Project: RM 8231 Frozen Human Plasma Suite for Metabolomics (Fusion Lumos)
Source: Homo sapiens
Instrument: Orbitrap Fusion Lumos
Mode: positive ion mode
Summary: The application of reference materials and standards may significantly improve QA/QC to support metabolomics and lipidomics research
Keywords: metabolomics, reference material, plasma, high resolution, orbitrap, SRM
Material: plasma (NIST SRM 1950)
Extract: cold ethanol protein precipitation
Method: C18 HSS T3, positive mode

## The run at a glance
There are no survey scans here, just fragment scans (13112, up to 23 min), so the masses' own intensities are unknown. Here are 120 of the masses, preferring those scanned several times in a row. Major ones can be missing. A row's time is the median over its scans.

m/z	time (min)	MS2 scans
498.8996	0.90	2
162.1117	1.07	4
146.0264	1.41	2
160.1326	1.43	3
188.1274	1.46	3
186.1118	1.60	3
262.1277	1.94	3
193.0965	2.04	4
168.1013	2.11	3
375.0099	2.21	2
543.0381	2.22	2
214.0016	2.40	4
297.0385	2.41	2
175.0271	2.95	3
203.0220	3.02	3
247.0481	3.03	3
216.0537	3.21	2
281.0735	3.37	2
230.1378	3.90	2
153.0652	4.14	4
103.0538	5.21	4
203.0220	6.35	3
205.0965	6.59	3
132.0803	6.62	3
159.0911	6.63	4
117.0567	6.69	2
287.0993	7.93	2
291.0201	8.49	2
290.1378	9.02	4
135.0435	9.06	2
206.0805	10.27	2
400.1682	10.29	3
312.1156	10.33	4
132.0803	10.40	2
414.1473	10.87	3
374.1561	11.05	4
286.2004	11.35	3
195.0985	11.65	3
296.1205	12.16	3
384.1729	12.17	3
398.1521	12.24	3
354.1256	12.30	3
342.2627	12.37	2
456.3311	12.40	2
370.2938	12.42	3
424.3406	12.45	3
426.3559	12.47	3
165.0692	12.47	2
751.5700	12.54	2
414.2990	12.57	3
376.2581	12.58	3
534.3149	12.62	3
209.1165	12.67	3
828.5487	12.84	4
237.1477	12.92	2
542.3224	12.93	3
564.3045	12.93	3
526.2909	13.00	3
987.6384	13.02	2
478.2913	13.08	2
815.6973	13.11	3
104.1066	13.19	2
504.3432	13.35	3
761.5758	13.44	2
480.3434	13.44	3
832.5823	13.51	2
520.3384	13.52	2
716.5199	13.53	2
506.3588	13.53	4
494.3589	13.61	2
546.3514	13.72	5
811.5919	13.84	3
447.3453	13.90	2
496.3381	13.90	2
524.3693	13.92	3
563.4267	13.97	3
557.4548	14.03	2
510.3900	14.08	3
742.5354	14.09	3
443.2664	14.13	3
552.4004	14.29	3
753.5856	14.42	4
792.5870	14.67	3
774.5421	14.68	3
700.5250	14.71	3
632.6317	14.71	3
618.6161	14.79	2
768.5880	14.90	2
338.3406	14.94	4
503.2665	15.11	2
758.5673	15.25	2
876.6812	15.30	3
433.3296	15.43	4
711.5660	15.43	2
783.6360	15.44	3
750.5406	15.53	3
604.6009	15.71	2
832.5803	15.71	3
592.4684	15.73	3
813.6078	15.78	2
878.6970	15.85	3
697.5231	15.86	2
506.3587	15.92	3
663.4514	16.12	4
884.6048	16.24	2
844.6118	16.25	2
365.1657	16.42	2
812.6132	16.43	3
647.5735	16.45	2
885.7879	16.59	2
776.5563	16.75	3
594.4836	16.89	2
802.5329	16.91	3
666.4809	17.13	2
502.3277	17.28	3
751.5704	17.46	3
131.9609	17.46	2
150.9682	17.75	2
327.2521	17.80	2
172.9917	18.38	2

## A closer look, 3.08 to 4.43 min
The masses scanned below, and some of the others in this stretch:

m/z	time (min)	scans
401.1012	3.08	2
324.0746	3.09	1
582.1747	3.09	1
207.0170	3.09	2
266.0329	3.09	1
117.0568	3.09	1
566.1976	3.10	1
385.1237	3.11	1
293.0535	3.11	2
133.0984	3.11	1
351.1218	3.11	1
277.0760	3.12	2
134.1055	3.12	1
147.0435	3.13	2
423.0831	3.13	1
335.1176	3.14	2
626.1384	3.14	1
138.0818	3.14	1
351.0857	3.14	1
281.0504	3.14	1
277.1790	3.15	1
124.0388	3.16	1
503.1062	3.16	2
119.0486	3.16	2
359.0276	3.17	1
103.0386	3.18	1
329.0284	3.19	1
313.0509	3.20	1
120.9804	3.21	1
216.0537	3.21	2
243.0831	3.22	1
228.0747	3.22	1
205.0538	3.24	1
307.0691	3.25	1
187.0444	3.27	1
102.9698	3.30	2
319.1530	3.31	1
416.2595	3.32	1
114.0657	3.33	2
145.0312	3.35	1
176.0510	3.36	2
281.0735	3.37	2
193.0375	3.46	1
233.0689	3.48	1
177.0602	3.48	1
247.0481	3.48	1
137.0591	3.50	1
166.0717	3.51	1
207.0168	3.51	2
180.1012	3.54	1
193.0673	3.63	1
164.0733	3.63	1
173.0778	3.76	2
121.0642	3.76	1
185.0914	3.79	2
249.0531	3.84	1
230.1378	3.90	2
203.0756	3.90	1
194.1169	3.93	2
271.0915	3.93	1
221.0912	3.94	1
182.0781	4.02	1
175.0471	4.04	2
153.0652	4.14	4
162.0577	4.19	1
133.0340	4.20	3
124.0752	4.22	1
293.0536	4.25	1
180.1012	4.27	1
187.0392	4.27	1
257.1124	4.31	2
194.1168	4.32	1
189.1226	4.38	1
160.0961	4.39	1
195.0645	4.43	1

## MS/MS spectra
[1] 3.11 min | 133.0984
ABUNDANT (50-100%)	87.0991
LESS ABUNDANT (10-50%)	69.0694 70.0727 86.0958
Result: By mass alone: 86.0958 C5H12N+, 69.0694 C5H9+. Commonly read as 86.0958 (leucine or isoleucine immonium), though other structures fit. No confident formula. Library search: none.

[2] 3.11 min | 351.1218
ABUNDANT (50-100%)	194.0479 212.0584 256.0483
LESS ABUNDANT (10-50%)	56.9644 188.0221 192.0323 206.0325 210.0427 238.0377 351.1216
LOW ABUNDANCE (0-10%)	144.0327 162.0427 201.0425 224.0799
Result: Reads as metal adduct ion.

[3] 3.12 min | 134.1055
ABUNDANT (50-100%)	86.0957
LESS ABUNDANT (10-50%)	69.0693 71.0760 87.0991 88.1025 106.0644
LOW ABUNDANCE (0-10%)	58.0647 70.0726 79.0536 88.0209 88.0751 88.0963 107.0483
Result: By mass alone: 86.0957 C5H12N+, 69.0693 C5H9+. Commonly read as 86.0957 (leucine or isoleucine immonium), though other structures fit. No confident formula. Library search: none.

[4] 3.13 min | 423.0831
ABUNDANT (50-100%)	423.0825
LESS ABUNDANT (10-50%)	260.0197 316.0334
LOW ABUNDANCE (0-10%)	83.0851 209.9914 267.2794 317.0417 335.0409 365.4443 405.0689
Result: By mass alone: 83.0851 C6H11+. Formula candidates: C16H20N2NaO8S+ 0.11. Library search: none.

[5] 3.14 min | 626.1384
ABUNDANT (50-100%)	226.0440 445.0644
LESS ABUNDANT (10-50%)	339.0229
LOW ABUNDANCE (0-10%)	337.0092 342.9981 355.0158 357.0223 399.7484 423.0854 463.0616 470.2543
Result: Formula candidates: C28H30NNaO12P+ 0.14. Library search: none.

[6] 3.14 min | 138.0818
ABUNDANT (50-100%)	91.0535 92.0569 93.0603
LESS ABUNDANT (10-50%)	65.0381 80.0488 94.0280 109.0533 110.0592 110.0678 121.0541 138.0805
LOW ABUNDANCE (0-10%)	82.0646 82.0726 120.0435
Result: Best ion formula, uncertain: C8H10NO+. The selected precursor is its M+2 isotope peak.

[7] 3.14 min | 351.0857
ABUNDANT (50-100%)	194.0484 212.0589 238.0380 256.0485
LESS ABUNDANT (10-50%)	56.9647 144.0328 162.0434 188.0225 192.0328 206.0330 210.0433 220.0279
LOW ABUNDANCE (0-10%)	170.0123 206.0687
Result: Reads as metal adduct ion.

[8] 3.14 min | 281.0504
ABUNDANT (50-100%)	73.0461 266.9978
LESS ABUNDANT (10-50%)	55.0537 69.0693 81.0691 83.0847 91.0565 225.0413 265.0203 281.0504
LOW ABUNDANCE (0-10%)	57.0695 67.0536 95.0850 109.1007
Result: Reads as siloxane background ion.

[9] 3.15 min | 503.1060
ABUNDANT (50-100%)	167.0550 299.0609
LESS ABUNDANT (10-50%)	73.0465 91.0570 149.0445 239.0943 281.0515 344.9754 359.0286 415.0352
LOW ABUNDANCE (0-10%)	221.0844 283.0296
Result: By mass alone: 167.0550 C6H7N4O2+, 149.0445 C6H5N4O+. No confident formula. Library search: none.

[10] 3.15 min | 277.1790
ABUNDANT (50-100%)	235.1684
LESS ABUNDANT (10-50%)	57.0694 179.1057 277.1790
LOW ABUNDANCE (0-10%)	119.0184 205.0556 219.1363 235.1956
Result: [M+H]+ of C17H24O3; a weak lead is (2,6-ditert-butyl-4-formylphenyl) acetate, CC(=O)Oc1c(C(C)(C)C)cc(C=O)cc1C(C)(C)C or something close to it.
Ranked candidates for C17H24O3 [M+H]+: 29% (2,6-ditert-butyl-4-formylphenyl) acetate, CC(=O)Oc1c(C(C)(C)C)cc(C=O)cc1C(C)(C)C; 5% (2,4-ditert-butyl-6-formylphenyl) acetate, CC(=O)Oc1c(C=O)cc(C(C)(C)C)cc1C(C)(C)C; 3% (3,6-ditert-butyl-2-formylphenyl) acetate, CC(=O)Oc1c(C(C)(C)C)ccc(C(C)(C)C)c1C=O; 3% CC(=O)OC=C1C=C(C(C)(C)C)C(=O)C(C(C)(C)C)=C1; 60% something else
Peak formulas, by exact mass: 57.0694: C4H9+; 179.1057: C11H15O2+ loss of C6H10O; 235.1684: C15H23O2+ loss of C2H2O; 277.1790: C17H25O3+ (precursor)

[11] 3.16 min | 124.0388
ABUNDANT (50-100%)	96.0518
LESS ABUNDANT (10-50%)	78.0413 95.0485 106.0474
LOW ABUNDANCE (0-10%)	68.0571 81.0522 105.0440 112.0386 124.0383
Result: Composition C6H6NO2+; not identified further. This scan alone may not settle the call. Much of the strong signal is not assigned to this ion.

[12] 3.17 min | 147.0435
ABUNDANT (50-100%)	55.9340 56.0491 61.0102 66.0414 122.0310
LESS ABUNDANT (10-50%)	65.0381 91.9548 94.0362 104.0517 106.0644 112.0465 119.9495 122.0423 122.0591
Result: Composition C9H7O2+; not identified further. This scan alone may not settle the call. Much of the strong signal is not assigned to this ion.

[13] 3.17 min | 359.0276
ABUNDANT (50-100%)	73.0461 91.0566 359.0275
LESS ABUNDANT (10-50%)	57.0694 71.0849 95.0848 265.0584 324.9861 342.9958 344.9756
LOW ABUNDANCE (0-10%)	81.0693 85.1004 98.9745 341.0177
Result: By mass alone: 95.0848 C7H11+, 85.1004 C6H13+, 81.0693 C6H9+, 71.0849 C5H11+, 57.0694 C4H9+. No confident formula. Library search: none.

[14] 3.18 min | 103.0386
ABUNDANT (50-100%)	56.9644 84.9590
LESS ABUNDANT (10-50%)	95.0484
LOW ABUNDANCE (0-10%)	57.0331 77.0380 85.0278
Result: Best ion formula, uncertain: C4H7O3+. This spectrum alone may not be enough to confirm it. Much of the strong signal is not assigned to this ion.

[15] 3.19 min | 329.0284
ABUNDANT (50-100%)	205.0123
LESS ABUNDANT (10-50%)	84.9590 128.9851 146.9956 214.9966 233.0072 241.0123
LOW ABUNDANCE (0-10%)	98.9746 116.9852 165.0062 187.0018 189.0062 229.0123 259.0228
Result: Likely calcium adduct ion: CaC10H13N2O8+.

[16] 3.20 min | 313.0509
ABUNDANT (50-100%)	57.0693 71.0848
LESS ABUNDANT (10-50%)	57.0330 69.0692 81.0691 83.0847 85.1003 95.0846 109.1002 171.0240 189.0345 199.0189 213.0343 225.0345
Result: Best ion formula, uncertain: C12H14ClN4O2S+. This spectrum alone may not be enough to confirm it.
Ranked candidates for C12H13ClN4O2S [M+H]+: 28% Cc1cc(C)nc(NS(=O)(=O)c2ccc(N)c(Cl)c2)n1; 72% something else
Peak formulas, by exact mass: 57.0330: C3H5O+; 57.0693: C4H9+; 69.0692: C5H9+; 71.0848: C5H11+; 81.0691: C6H9+; 83.0847: C6H11+; 95.0846: C7H11+; 109.1002: C8H13+; 189.0345: C9H7N3S+•; 213.0343: C11H7N3S+•; 225.0345: C12H7N3S+•

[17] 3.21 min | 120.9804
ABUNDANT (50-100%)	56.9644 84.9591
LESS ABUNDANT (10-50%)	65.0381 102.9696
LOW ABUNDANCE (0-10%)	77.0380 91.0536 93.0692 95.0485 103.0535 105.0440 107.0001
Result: Likely calcium adduct ion: CaCH5O4+.

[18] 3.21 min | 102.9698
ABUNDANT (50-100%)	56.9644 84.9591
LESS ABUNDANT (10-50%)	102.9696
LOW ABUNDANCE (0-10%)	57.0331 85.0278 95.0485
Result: Likely calcium adduct ion: CaCH3O3+.

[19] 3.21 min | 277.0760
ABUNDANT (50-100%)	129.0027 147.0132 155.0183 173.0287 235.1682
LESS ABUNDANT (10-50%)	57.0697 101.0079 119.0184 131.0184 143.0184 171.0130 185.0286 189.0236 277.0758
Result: Losses from the precursor: C6H10O4 to 131.0184. By mass alone: 57.0697 C4H9+. No confident formula. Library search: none.

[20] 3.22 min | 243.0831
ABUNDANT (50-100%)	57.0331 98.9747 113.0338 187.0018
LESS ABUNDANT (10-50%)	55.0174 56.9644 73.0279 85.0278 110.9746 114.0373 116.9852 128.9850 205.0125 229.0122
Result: By mass alone: 113.0338 C4H5N2O2+, 85.0278 C4H5O2+, 73.0279 C3H5O2+, 57.0331 C3H5O+, 55.0174 C3H3O+. No confident formula. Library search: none.

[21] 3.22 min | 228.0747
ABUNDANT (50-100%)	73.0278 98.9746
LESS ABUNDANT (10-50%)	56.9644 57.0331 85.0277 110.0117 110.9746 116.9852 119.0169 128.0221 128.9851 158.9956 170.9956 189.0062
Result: Likely calcium adduct ion: CaC5H18NO6+.

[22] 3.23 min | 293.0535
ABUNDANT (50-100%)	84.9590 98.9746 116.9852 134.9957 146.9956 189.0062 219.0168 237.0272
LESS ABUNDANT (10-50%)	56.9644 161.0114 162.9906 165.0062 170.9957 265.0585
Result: Likely calcium adduct ion: CaC9H17O8+.

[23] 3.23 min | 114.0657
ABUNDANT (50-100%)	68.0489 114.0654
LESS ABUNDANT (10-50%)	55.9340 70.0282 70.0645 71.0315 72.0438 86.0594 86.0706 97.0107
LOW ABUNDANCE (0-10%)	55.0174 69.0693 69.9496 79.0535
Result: Likely formula C4H7N3O ([M+H]+, ion C4H8N3O+).

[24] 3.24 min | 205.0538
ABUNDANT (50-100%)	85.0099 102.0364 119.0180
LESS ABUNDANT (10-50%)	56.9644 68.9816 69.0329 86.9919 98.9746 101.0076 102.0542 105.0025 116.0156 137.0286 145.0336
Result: By mass alone: 69.0329 C4H5O+. No confident formula. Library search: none.

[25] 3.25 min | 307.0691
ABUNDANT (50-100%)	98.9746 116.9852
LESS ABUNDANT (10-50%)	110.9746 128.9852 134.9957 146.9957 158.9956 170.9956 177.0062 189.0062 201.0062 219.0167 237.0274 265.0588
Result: Likely calcium adduct ion: CaC10H19O8+.

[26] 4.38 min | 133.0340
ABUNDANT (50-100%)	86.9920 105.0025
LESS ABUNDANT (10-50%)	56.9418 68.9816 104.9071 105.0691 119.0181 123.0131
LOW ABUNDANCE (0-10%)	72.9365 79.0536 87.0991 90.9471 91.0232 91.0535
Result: Likely magnesium adduct ion: MgC3H9O4+.

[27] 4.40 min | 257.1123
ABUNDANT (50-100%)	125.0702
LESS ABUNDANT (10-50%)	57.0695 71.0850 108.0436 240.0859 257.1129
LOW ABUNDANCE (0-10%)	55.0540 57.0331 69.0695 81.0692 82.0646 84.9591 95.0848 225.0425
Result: Tentatively 1-(beta-Ribofuranosyl)-1,4-dihydronicotinamide, NC(=O)C1=CN(C2OC(CO)C(O)C2O)C=CC1 (C11H16N2O5, [M+H]+).
Ranked candidates for C11H16N2O5 [M+H]+: 50% 1-(beta-Ribofuranosyl)-1,4-dihydronicotinamide, NC(=O)C1=CN(C2OC(CO)C(O)C2O)C=CC1; 4% NC(=O)C1=CN(C2(O)COC(CO)C2O)C=CC1; 46% something else
Peak formulas, by exact mass: 55.0540: C4H7+; 57.0331: C3H5O+; 57.0695: C4H9+; 69.0695: C5H9+; 71.0850: C5H11+; 81.0692: C6H9+; 82.0646: C5H8N+; 95.0848: C7H11+; 108.0436: C6H6NO+; 125.0702: C6H9N2O+; 240.0859: C11H14NO5+ loss of NH3; 257.1129: C11H17N2O5+ (precursor)

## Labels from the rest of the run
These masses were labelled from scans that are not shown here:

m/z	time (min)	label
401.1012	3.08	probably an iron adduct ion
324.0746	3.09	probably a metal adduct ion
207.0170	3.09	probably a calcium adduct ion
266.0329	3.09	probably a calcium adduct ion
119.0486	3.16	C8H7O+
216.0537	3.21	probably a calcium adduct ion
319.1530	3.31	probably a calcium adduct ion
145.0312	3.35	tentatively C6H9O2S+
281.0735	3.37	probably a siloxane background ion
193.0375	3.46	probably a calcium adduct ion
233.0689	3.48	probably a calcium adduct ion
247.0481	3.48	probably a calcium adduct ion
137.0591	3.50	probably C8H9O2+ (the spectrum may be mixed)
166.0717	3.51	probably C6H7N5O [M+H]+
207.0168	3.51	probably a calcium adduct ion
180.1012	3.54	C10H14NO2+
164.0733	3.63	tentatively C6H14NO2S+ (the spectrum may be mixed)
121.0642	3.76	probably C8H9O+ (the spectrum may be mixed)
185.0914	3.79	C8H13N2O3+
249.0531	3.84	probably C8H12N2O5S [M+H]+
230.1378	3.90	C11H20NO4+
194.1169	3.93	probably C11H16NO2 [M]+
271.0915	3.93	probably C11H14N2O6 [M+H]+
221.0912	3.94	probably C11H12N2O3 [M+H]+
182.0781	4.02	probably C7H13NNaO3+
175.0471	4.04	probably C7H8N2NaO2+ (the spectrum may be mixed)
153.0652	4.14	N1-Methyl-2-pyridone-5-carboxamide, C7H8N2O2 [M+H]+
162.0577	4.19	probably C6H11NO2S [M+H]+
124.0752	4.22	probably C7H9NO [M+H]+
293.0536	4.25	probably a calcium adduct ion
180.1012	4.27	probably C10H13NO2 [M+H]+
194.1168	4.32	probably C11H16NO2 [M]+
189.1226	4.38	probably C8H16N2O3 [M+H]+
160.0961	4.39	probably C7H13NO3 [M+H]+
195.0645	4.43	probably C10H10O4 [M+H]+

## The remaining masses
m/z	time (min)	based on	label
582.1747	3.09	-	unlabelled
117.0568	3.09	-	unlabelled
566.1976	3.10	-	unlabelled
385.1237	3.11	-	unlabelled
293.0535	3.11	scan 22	probably a calcium adduct ion
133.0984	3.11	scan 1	unlabelled
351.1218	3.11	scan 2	probably a metal adduct ion
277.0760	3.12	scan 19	unlabelled
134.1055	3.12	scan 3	unlabelled
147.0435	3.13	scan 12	probably C9H7O2+ (the spectrum may be mixed)
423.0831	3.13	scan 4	unlabelled
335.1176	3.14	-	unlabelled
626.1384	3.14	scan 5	unlabelled
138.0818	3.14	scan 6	perhaps an isotope peak of C8H10NO+
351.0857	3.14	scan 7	probably a metal adduct ion
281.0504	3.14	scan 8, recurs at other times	probably a siloxane background ion (perhaps background, or a peak's tail)
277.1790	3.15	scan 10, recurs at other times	tentatively (2,6-ditert-butyl-4-formylphenyl) acetate or an isomer, C17H24O3 [M+H]+, usually a lab contaminant (perhaps background, or a peak's tail)
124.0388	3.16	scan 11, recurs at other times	probably C6H6NO2+ (the spectrum may be mixed) (perhaps background, or a peak's tail)
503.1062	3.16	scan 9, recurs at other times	unlabelled (perhaps background, or a peak's tail)
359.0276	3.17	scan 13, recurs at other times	unlabelled (perhaps background, or a peak's tail)
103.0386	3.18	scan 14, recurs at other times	tentatively C4H7O3+ (the spectrum may be mixed) (perhaps background, or a peak's tail)
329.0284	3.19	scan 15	probably a calcium adduct ion
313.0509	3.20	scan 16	tentatively C12H14ClN4O2S+
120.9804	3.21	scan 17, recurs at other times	probably a calcium adduct ion (perhaps background, or a peak's tail)
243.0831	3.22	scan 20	unlabelled
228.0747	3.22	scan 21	probably a calcium adduct ion
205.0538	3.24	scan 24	unlabelled
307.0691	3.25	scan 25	probably a calcium adduct ion
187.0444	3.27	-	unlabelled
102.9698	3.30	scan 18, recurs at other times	probably a calcium adduct ion (perhaps background, or a peak's tail)
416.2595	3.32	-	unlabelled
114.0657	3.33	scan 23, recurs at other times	probably C4H7N3O [M+H]+ (perhaps background, or a peak's tail)
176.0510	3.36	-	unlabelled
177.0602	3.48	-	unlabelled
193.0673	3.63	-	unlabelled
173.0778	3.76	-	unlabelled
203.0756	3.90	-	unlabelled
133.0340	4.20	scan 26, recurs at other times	probably a magnesium adduct ion (perhaps background, or a peak's tail)
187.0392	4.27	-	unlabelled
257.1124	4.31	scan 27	tentatively 1-(beta-Ribofuranosyl)-1,4-dihydronicotinamide, C11H16N2O5 [M+H]+